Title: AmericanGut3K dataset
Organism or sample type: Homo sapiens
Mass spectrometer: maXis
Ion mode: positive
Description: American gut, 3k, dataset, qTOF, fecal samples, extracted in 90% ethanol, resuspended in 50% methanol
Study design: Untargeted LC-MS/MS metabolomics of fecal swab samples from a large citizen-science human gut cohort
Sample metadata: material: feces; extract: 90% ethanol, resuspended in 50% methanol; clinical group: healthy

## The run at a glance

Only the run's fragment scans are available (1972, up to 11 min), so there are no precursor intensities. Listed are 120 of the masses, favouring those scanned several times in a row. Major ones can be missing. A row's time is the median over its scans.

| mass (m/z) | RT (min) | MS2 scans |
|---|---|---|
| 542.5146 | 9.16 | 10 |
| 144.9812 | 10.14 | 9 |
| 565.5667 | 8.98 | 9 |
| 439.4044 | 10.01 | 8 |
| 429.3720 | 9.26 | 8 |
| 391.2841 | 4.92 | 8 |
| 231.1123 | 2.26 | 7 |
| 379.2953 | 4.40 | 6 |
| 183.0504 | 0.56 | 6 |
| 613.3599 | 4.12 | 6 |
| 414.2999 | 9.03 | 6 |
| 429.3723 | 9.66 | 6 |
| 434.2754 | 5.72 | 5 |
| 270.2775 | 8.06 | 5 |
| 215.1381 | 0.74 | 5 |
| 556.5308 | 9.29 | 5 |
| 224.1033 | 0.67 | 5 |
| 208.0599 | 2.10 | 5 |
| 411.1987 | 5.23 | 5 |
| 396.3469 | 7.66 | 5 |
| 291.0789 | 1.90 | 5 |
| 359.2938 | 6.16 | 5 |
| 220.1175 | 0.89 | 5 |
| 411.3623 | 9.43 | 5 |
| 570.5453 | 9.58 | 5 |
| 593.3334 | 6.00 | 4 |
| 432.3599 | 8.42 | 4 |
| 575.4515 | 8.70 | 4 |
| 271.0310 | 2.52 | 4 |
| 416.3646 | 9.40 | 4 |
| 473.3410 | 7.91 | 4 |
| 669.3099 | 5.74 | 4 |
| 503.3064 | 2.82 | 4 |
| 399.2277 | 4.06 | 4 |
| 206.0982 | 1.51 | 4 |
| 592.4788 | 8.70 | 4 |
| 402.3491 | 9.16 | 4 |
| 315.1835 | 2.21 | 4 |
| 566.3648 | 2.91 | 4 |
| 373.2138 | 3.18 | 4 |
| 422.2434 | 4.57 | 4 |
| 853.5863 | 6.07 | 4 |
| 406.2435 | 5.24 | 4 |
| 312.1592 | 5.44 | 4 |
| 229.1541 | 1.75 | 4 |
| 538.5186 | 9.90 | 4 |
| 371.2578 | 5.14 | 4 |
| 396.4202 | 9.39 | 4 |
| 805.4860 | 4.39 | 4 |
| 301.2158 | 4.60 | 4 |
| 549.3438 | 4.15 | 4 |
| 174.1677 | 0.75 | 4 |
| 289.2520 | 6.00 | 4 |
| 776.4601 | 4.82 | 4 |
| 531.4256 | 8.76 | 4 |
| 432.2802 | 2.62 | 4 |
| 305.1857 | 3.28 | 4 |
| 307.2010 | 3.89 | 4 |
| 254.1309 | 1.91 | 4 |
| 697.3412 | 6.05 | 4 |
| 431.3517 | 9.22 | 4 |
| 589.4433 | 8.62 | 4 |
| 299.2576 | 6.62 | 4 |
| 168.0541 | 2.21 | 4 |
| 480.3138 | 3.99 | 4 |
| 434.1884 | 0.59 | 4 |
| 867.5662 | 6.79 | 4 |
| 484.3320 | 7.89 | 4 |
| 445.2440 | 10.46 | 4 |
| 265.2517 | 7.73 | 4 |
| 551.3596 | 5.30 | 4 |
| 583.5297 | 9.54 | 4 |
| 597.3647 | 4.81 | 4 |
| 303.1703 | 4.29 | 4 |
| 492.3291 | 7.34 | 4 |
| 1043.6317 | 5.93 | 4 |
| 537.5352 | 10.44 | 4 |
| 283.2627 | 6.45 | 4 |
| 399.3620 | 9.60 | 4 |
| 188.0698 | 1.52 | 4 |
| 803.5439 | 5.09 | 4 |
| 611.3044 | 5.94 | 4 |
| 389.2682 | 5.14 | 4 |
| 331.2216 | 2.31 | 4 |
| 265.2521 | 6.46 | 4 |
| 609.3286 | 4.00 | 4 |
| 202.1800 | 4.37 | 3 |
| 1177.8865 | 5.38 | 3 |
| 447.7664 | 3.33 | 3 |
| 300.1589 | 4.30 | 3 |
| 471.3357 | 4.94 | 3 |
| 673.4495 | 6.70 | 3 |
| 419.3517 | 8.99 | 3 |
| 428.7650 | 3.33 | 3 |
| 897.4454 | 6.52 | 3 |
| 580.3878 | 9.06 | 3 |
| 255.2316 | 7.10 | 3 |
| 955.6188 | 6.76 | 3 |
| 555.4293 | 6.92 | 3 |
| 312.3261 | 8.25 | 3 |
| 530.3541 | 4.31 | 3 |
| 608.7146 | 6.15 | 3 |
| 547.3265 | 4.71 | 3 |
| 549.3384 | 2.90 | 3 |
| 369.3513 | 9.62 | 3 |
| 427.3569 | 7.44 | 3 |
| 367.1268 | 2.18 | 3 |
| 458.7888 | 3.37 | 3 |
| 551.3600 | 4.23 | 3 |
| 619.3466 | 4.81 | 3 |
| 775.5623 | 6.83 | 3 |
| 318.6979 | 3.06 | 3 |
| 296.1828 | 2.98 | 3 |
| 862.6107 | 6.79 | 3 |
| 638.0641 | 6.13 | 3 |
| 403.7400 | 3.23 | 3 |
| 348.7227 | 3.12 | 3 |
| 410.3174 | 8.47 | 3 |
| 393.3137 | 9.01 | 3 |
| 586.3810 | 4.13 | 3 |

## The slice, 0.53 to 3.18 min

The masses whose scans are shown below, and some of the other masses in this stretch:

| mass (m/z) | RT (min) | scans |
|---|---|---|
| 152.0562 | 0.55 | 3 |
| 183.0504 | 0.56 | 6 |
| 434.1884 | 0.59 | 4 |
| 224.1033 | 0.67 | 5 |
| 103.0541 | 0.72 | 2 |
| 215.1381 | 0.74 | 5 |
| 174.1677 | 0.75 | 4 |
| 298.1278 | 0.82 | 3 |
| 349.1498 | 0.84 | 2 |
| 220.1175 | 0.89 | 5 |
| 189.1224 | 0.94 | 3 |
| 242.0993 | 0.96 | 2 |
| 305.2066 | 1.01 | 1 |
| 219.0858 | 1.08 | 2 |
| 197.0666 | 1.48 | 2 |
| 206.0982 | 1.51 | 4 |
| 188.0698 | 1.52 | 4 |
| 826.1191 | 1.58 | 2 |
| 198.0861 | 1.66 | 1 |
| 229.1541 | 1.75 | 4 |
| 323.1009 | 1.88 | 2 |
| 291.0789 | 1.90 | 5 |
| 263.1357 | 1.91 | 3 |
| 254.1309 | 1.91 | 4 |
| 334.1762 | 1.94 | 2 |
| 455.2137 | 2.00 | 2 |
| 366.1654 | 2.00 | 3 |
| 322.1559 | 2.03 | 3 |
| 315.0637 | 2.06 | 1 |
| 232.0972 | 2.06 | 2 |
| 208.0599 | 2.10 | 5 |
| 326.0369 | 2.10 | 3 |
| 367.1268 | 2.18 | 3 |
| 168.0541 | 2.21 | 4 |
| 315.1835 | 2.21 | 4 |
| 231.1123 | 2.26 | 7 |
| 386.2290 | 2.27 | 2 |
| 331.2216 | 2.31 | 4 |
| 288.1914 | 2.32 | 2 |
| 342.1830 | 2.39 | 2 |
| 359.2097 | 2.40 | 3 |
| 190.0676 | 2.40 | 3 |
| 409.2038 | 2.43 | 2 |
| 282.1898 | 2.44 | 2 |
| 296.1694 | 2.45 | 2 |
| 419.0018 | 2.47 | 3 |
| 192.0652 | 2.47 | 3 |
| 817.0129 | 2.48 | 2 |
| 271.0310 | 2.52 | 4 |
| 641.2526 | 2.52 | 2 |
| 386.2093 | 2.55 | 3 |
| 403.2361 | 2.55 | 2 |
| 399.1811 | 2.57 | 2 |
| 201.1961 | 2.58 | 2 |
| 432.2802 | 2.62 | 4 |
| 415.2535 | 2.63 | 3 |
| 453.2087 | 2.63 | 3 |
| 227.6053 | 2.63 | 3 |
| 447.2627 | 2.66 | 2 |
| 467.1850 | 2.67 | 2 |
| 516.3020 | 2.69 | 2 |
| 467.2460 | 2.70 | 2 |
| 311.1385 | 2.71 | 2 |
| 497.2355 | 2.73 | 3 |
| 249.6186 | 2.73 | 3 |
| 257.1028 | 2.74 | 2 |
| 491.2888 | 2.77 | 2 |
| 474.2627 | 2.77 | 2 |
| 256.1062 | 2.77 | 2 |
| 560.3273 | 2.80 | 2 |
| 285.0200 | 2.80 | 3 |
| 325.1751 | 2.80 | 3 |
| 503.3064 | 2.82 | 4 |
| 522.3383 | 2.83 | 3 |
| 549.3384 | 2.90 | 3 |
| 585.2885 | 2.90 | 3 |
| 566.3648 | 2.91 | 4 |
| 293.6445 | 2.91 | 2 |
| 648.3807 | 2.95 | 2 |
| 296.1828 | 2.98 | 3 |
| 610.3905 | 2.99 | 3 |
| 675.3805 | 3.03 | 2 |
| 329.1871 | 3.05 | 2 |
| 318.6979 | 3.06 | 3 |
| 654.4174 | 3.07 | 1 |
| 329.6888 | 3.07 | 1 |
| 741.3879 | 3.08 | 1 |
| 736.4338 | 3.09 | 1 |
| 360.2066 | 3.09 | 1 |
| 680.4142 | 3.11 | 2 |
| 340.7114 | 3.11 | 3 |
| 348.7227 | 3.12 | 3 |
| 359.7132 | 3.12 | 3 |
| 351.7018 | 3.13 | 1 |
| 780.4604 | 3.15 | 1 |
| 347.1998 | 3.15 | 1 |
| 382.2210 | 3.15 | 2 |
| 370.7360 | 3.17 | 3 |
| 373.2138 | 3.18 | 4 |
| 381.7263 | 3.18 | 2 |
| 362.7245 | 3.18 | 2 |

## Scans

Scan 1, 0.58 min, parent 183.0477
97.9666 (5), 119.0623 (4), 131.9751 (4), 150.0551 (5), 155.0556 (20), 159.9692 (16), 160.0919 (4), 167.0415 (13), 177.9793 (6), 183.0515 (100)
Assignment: Tentative composition C8H8NO4+. What was isolated is the M+1 isotope of that ion.

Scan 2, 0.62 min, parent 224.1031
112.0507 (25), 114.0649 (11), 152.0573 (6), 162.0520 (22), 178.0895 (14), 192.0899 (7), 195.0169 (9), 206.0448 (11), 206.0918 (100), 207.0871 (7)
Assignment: Composition C10H14N3O3+; not identified further. This scan alone may not settle the call.
Peak assignments:
  206.0918 = C10H12N3O2+
  114.0649 = C4H8N3O+
  112.0507 = C4H6N3O+

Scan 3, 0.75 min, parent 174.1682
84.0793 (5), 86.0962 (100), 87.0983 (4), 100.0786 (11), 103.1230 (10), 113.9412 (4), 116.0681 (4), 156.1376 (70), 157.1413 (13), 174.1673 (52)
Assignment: No formula scored well. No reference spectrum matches.

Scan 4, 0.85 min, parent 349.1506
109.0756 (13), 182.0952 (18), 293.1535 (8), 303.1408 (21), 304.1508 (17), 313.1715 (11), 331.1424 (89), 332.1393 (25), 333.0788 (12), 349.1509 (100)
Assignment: Tentative formulas, best first: C19H20F3N2O+, score 0.98. If right, neutral C19H19F3N2O, [M+H]+. If C19H20F3N2O+: fragment formulas: 331.1424 C19H18F3N2+, 304.1508 C18H20F2NO+, 182.0952 C13H12N+, 109.0756 C6H9N2+. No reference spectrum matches.

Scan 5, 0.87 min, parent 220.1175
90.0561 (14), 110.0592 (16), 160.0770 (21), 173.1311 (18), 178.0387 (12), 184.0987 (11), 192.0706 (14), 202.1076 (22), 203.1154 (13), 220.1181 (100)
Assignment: Composition C9H18NO5+; not identified further.

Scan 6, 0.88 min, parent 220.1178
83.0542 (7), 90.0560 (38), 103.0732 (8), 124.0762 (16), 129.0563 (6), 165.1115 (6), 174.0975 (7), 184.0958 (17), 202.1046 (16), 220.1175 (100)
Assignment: Composition C9H18NO5+; not identified further.

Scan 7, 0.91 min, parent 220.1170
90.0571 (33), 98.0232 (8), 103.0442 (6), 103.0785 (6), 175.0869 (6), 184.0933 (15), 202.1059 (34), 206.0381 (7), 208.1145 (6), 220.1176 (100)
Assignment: [M+H]+ of C9H17NO5; best candidate, uncertain: pantothenic acid, CC(C)(CO)C(O)C(=O)NCCC(=O)O.

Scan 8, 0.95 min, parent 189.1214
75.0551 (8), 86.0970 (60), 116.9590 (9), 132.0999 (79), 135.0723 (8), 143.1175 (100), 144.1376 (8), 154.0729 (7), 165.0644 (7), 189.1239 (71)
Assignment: Fragments with one fitting formula: 143.1175 C7H15N2O+, 75.0551 C2H7N2O+. No formula scored well. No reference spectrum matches.

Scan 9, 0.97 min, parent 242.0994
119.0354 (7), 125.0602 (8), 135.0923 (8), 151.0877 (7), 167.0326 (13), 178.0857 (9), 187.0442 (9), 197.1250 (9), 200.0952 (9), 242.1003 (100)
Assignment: Comes out with scan 7, and together they fit one molecule, C9H17NO5, as [M+H]+ there and [M+Na]+ here. The ion is then C9H17NNaO5+.

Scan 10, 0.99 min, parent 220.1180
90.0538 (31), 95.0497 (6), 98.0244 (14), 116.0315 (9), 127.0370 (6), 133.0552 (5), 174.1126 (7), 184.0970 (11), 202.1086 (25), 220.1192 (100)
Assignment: Precursor loses 2 H2O to 184.0970, CH2O2 to 174.1126. Fragments with one fitting formula: 174.1126 C8H16NO3+. No formula scored well. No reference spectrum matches.

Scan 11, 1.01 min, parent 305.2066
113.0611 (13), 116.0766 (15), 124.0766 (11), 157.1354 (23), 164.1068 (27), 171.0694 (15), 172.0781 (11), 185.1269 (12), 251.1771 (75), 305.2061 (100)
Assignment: No formula scored well. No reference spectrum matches.

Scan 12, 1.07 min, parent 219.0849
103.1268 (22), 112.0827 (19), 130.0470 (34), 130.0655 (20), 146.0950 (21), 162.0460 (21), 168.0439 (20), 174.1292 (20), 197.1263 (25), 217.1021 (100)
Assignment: No formula scored well. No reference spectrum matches.

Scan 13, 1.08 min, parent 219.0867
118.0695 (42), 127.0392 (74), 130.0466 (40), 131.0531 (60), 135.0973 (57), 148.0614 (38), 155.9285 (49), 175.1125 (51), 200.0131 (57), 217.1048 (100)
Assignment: Tentative composition C10H11N4O2+. May be an in-source fragment.

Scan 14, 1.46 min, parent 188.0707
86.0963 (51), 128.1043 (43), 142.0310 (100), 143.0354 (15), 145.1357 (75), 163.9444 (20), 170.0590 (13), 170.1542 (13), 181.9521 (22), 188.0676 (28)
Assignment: Tentative composition C11H10NO2+. This scan alone may not settle the call. Some main peaks are unassigned, so the spectrum may be mixed.

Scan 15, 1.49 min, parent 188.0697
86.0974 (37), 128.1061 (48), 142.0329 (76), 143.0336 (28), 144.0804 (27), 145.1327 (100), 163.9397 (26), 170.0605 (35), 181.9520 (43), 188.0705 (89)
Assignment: Tentative composition C11H10NO2+. This scan alone may not settle the call.

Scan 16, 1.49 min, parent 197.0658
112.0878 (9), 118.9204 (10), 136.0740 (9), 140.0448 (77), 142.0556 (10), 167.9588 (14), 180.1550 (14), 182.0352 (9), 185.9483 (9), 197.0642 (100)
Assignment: Fragments with one fitting formula: 140.0448 C5H6N3O2+. No formula scored well. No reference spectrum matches.

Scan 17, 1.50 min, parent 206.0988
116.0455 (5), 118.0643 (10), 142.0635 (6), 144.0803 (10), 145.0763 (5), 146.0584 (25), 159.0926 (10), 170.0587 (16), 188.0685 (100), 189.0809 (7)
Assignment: Fragments with one fitting formula: 144.0803 C10H10N+, 118.0643 C8H8N+. No formula scored well. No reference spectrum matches.

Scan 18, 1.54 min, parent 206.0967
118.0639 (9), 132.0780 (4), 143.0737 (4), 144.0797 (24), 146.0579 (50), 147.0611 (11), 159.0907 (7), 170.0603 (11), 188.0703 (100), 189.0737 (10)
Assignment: Fragments with one fitting formula: 144.0797 C10H10N+. No formula scored well. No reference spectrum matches.

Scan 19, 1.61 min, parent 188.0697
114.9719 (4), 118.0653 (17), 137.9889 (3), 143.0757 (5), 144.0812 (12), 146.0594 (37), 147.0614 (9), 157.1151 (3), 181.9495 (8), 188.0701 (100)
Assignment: Tentative composition C11H10NO2+.
Peak assignments:
  188.0701 = C11H10NO2+ precursor
  146.0594 = C9H8NO+
  144.0812 = C10H10N+
  118.0653 = C8H8N+

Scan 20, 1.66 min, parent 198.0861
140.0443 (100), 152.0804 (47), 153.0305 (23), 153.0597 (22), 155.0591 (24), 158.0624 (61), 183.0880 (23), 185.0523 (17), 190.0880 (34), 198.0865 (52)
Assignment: Precursor loses CH2O2 to 152.0804. Fragments with one fitting formula: 140.0443 C5H6N3O2+. No formula scored well. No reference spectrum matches.

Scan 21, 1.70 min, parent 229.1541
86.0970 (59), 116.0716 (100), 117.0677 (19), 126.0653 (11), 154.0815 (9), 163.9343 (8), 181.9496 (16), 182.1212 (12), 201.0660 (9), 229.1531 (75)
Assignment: Composition C11H21N2O3+; not identified further. This scan alone may not settle the call.

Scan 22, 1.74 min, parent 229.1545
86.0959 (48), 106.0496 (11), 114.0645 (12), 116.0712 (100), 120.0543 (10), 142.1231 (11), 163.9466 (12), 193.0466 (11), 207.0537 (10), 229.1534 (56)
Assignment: C11H21N2O3+; most likely C11H20N2O3 as [M+H]+. No structure assigned. Class: Carboxylic acids and derivatives.
Peak assignments:
  229.1534 = C11H21N2O3+ precursor
  142.1231 = C8H16NO+
  116.0712 = C5H10NO2+
  106.0496 = C3H8NO3+
  86.0959 = C5H12N+
Ranked candidates for C11H20N2O3 [M+H]+:
  Leucylproline, CC(C)CC(N)C(=O)N1CCCC1C(=O)O, p=0.06
  H-Ile-Pro-OH, CCC(C)C(N)C(=O)N1CCCC1C(=O)O, p=0.06
  something else, p=0.88

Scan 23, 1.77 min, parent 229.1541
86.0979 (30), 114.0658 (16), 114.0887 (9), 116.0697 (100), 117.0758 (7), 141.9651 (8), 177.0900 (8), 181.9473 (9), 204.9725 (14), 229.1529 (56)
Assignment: C11H21N2O3+; most likely C11H20N2O3 as [M+H]+. No structure assigned. Class: Carboxylic acids and derivatives.
Peak assignments:
  229.1529 = C11H21N2O3+ precursor
  116.0697 = C5H10NO2+
Ranked candidates for C11H20N2O3 [M+H]+:
  H-Ile-Pro-OH, CCC(C)C(N)C(=O)N1CCCC1C(=O)O, p=0.19
  Leucylproline, CC(C)CC(N)C(=O)N1CCCC1C(=O)O, p=0.03
  something else, p=0.78

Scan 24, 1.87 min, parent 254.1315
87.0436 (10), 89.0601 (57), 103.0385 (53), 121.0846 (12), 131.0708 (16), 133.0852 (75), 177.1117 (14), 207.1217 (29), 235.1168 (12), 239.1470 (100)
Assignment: No formula scored well. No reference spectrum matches.

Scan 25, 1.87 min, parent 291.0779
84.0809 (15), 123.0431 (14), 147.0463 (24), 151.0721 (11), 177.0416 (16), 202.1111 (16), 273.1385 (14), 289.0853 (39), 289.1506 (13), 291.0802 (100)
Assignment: Fragments with one fitting formula: 84.0809 C5H10N+. Commonly read as 84.0809 (lysine or pipecolate immonium), though other structures fit. No formula scored well. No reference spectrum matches.

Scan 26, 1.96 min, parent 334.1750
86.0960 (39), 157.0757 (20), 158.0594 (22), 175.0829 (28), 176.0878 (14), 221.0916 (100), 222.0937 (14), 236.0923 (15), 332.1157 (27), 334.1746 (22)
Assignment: Tentative composition C15H25N3NaO4+. This ion alone may not settle the call.
Peak assignments:
  334.1746 = C15H25N3NaO4+ precursor
  236.0923 = C12H14NO4+
  221.0916 = C11H13N2O3+
  175.0829 = C8H12N2NaO+
  158.0594 = C10H8NO+
  157.0757 = C10H9N2+
  86.0960 = C5H12N+

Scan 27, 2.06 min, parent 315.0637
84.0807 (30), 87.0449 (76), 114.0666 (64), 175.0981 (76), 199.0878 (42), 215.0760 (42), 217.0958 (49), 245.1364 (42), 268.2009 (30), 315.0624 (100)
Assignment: Fragments with one fitting formula: 84.0807 C5H10N+. Commonly read as 84.0807 (lysine or pipecolate immonium), though other structures fit. No formula scored well. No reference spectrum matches.

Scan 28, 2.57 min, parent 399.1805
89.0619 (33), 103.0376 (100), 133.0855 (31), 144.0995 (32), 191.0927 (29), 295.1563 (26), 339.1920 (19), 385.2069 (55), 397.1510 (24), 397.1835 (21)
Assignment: Fragments with one fitting formula: 133.0855 C6H13O3+. Commonly read as 133.0855 (polyethylene glycol unit), though other structures fit. No formula scored well. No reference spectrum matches.

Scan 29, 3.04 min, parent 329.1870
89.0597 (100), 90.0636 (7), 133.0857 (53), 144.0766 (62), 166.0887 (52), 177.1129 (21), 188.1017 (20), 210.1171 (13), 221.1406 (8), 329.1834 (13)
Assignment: Tentative composition C19H25N2O3+. This scan alone may not settle the call.

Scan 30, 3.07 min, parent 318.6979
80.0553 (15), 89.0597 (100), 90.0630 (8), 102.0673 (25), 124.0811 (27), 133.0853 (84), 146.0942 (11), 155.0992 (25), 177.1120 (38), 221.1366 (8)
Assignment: Fragments with one fitting formula: 89.0597 C4H9O2+. Commonly read as 89.0597 (polyethylene glycol unit), though other structures fit. No formula scored well. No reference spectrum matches.

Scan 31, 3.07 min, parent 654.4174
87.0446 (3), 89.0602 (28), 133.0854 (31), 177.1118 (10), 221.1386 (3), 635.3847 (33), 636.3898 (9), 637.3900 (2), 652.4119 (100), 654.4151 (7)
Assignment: Likely HO-PEG14-OH, OCCOCCOCCOCCOCCOCCOCCOCCOCCOCCOCCOCCOCCOCCO (C28H58O15, [M+NH4]+). Class: Organooxygen compounds. What was isolated is the M+2 isotope of that ion.

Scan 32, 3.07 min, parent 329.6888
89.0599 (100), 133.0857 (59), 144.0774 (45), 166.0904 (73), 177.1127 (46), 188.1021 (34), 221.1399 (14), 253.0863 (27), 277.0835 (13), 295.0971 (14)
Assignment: Fragments with one fitting formula: 89.0599 C4H9O2+. Commonly read as 89.0599 (polyethylene glycol unit), though other structures fit. No formula scored well. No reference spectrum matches.

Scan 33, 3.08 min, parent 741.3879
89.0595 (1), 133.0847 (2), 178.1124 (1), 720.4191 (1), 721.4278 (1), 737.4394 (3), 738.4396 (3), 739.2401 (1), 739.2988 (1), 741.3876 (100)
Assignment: Fragments with one fitting formula: 89.0595 C4H9O2+. Commonly read as 89.0595 (polyethylene glycol unit), though other structures fit. No formula scored well. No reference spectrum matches.

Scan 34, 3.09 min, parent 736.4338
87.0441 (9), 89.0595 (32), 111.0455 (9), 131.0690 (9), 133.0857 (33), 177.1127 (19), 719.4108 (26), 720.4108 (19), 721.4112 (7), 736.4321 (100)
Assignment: Fragments with one fitting formula: 133.0857 C6H13O3+, 89.0595 C4H9O2+, 87.0441 C4H7O2+. Commonly read as 133.0857 (polyethylene glycol unit), 89.0595 (polyethylene glycol unit), though other structures fit. No formula scored well. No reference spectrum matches.

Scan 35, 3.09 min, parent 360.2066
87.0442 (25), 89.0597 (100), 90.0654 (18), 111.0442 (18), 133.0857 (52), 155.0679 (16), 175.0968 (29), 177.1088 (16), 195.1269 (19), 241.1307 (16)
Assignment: Fragments with one fitting formula: 133.0857 C6H13O3+, 111.0442 C6H7O2+, 89.0597 C4H9O2+, 87.0442 C4H7O2+. Commonly read as 133.0857 (polyethylene glycol unit), 89.0597 (polyethylene glycol unit), though other structures fit. No formula scored well. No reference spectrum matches.

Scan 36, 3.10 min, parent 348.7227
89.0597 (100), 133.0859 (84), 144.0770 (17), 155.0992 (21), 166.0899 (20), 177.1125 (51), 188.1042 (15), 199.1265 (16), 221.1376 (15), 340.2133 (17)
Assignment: Fragments with one fitting formula: 133.0859 C6H13O3+, 89.0597 C4H9O2+. Commonly read as 133.0859 (polyethylene glycol unit), 89.0597 (polyethylene glycol unit), though other structures fit. No formula scored well. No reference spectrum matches.

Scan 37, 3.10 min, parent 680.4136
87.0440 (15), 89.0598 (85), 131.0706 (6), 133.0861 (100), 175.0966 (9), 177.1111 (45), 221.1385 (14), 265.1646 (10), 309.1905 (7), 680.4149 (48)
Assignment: Fragments with one fitting formula: 133.0861 C6H13O3+, 131.0706 C6H11O3+, 89.0598 C4H9O2+, 87.0440 C4H7O2+. Commonly read as 133.0861 (polyethylene glycol unit), 89.0598 (polyethylene glycol unit), though other structures fit. Tentative formulas, best first: C33H63NO11P+, score 0.44. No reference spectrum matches.

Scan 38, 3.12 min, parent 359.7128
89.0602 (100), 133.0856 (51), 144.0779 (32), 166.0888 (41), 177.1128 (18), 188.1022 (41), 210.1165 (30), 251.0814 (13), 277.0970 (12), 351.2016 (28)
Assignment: Fragments with one fitting formula: 133.0856 C6H13O3+, 89.0602 C4H9O2+. Commonly read as 133.0856 (polyethylene glycol unit), 89.0602 (polyethylene glycol unit), though other structures fit. No formula scored well. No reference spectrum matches.

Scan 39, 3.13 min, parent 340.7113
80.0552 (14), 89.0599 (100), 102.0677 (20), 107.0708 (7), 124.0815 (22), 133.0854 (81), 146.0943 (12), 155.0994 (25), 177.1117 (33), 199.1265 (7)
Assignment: Fragments with one fitting formula: 107.0708 C4H11O3+, 89.0599 C4H9O2+. Commonly read as 89.0599 (polyethylene glycol unit), though other structures fit. No formula scored well. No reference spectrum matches.

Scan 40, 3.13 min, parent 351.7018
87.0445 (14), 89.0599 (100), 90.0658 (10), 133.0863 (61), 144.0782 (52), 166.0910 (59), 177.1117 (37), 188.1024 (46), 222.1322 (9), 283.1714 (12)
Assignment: Fragments with one fitting formula: 133.0863 C6H13O3+, 89.0599 C4H9O2+, 87.0445 C4H7O2+. Commonly read as 133.0863 (polyethylene glycol unit), 89.0599 (polyethylene glycol unit), though other structures fit. No formula scored well. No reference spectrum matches.

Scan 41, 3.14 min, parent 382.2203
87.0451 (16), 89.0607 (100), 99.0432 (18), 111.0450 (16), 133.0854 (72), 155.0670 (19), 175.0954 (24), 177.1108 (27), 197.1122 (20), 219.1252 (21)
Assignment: Tentative composition C20H32NO6+. This scan alone may not settle the call.

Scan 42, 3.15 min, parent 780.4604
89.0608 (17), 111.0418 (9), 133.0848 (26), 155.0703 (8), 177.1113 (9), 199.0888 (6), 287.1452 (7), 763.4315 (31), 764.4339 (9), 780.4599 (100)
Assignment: Precursor loses NH3 to 763.4315. Fragments with one fitting formula: 155.0703 C8H11O3+. No formula scored well. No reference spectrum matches.

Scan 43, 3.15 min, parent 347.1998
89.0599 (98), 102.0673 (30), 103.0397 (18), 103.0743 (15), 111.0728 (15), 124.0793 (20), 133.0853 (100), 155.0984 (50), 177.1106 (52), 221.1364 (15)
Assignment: Fragments with one fitting formula: 89.0599 C4H9O2+. Commonly read as 89.0599 (polyethylene glycol unit), though other structures fit. No formula scored well. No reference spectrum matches.

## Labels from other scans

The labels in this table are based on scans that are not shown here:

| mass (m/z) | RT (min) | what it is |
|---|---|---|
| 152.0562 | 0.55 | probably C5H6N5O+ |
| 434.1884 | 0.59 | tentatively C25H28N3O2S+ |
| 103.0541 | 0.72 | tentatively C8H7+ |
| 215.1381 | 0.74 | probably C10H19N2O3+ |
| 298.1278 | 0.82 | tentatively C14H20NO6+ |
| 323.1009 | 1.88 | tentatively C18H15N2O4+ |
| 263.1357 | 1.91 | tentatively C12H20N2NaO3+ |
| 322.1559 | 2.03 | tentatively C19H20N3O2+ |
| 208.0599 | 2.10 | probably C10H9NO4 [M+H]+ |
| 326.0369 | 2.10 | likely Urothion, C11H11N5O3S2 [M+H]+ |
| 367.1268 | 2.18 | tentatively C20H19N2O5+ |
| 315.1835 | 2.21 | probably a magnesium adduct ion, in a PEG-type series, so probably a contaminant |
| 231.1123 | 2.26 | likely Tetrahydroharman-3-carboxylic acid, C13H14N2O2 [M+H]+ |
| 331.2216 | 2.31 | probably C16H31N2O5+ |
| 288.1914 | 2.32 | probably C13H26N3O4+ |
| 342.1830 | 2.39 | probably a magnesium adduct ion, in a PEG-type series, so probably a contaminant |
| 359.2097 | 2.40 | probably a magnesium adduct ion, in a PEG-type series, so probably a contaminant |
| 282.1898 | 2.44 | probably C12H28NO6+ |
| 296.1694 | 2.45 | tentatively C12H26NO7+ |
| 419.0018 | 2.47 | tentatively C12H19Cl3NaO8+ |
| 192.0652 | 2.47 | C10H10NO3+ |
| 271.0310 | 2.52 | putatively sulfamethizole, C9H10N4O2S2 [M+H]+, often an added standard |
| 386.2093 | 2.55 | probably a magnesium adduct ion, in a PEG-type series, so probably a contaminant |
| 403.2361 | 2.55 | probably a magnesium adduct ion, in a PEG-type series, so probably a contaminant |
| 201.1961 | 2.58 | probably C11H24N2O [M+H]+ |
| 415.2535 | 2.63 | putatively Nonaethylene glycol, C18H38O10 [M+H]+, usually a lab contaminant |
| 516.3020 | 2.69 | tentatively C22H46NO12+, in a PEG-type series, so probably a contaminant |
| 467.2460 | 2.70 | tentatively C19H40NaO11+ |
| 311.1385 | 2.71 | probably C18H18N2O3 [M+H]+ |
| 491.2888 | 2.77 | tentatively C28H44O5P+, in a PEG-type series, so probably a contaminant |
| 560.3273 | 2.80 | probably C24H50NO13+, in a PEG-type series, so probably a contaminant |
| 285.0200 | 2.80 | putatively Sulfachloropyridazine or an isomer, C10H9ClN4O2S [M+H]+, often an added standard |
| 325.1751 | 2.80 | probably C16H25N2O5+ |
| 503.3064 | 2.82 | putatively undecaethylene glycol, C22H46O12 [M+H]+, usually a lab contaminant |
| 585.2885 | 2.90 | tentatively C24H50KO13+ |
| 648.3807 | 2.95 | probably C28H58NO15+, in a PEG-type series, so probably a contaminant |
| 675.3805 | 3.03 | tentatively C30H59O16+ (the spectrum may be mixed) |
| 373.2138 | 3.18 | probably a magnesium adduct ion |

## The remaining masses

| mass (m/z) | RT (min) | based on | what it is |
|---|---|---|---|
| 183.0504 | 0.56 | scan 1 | perhaps an isotope peak of C8H8NO4+ |
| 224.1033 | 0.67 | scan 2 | probably C10H14N3O3+ |
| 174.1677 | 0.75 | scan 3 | no label |
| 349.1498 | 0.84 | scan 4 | no label |
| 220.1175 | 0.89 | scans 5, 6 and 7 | tentatively pantothenic acid, C9H17NO5 [M+H]+ |
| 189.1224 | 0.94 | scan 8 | no label |
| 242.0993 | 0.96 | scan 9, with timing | probably [M+Na]+ of the molecule that gives 220.1175 (tentatively pantothenic acid) |
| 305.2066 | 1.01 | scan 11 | no label |
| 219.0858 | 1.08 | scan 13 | tentatively C10H11N4O2+ |
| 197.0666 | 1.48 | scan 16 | no label |
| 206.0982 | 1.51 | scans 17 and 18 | no label |
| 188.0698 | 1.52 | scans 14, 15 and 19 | tentatively C11H10NO2+ (the spectrum may be mixed) |
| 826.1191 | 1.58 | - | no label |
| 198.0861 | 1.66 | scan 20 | no label |
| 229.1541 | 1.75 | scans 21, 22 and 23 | probably C11H20N2O3 [M+H]+ |
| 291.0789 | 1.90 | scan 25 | no label |
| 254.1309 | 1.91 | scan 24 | no label |
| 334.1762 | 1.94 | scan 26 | tentatively C15H25N3NaO4+ |
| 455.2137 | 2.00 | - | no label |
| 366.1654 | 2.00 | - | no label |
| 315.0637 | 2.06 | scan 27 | no label |
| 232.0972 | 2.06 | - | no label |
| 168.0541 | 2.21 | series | likely an ethoxylated polymer, in a series with steps of C2H4O |
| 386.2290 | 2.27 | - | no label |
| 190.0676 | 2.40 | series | likely an ethoxylated polymer, in a series with steps of C2H4O |
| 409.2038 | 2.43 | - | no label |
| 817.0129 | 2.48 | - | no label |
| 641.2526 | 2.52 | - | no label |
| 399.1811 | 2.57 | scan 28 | no label |
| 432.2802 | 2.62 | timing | probably [M+NH4]+ of the molecule that gives 415.2535 (putatively Nonaethylene glycol), usually a lab contaminant |
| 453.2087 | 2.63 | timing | probably [M+K]+ of the molecule that gives 415.2535 (putatively Nonaethylene glycol), usually a lab contaminant |
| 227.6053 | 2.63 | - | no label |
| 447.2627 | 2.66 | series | likely an ethoxylated polymer, in a series with steps of C2H4O |
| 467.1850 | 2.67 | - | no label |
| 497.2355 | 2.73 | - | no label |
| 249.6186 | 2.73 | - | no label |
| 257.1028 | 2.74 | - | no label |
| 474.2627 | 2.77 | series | likely an ethoxylated polymer, in a series with steps of C2H4O |
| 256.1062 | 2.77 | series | likely an ethoxylated polymer, in a series with steps of C2H4O |
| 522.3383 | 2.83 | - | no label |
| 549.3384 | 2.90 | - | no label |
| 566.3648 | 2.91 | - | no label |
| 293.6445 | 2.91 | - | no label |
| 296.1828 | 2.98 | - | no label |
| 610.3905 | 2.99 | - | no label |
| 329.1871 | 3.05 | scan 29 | tentatively C19H25N2O3+ |
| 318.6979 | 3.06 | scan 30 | no label |
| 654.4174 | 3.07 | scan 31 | perhaps an isotope peak of C28H62NO15+ |
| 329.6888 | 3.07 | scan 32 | no label |
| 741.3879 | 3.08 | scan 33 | no label |
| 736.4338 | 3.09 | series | likely an ethoxylated polymer, in a series with steps of C2H4O |
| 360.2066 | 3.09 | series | likely an ethoxylated polymer, in a series with steps of C2H4O |
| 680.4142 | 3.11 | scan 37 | no label |
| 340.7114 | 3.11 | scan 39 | no label |
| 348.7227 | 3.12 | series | likely an ethoxylated polymer, in a series with steps of C2H4O |
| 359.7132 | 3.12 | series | likely an ethoxylated polymer, in a series with steps of C2H4O |
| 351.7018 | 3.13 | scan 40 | no label |
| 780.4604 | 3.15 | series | likely an ethoxylated polymer, in a series with steps of C2H4O |
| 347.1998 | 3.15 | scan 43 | no label |
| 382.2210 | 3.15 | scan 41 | tentatively C20H32NO6+, in a PEG-type series, so probably a contaminant |
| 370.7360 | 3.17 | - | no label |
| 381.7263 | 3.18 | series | likely an ethoxylated polymer, in a series with steps of C2H4O |
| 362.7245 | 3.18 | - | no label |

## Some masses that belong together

- At 0.89 min, 2 masses probably come from one molecule, tentatively pantothenic acid (C9H17NO5): 220.1175 [M+H]+ and 242.0993 [M+Na]+.
- At 2.63 min, 3 masses probably come from one molecule, putatively Nonaethylene glycol (C18H38O10), usually a lab contaminant: 415.2535 [M+H]+, 432.2802 [M+NH4]+ and 453.2087 [M+K]+.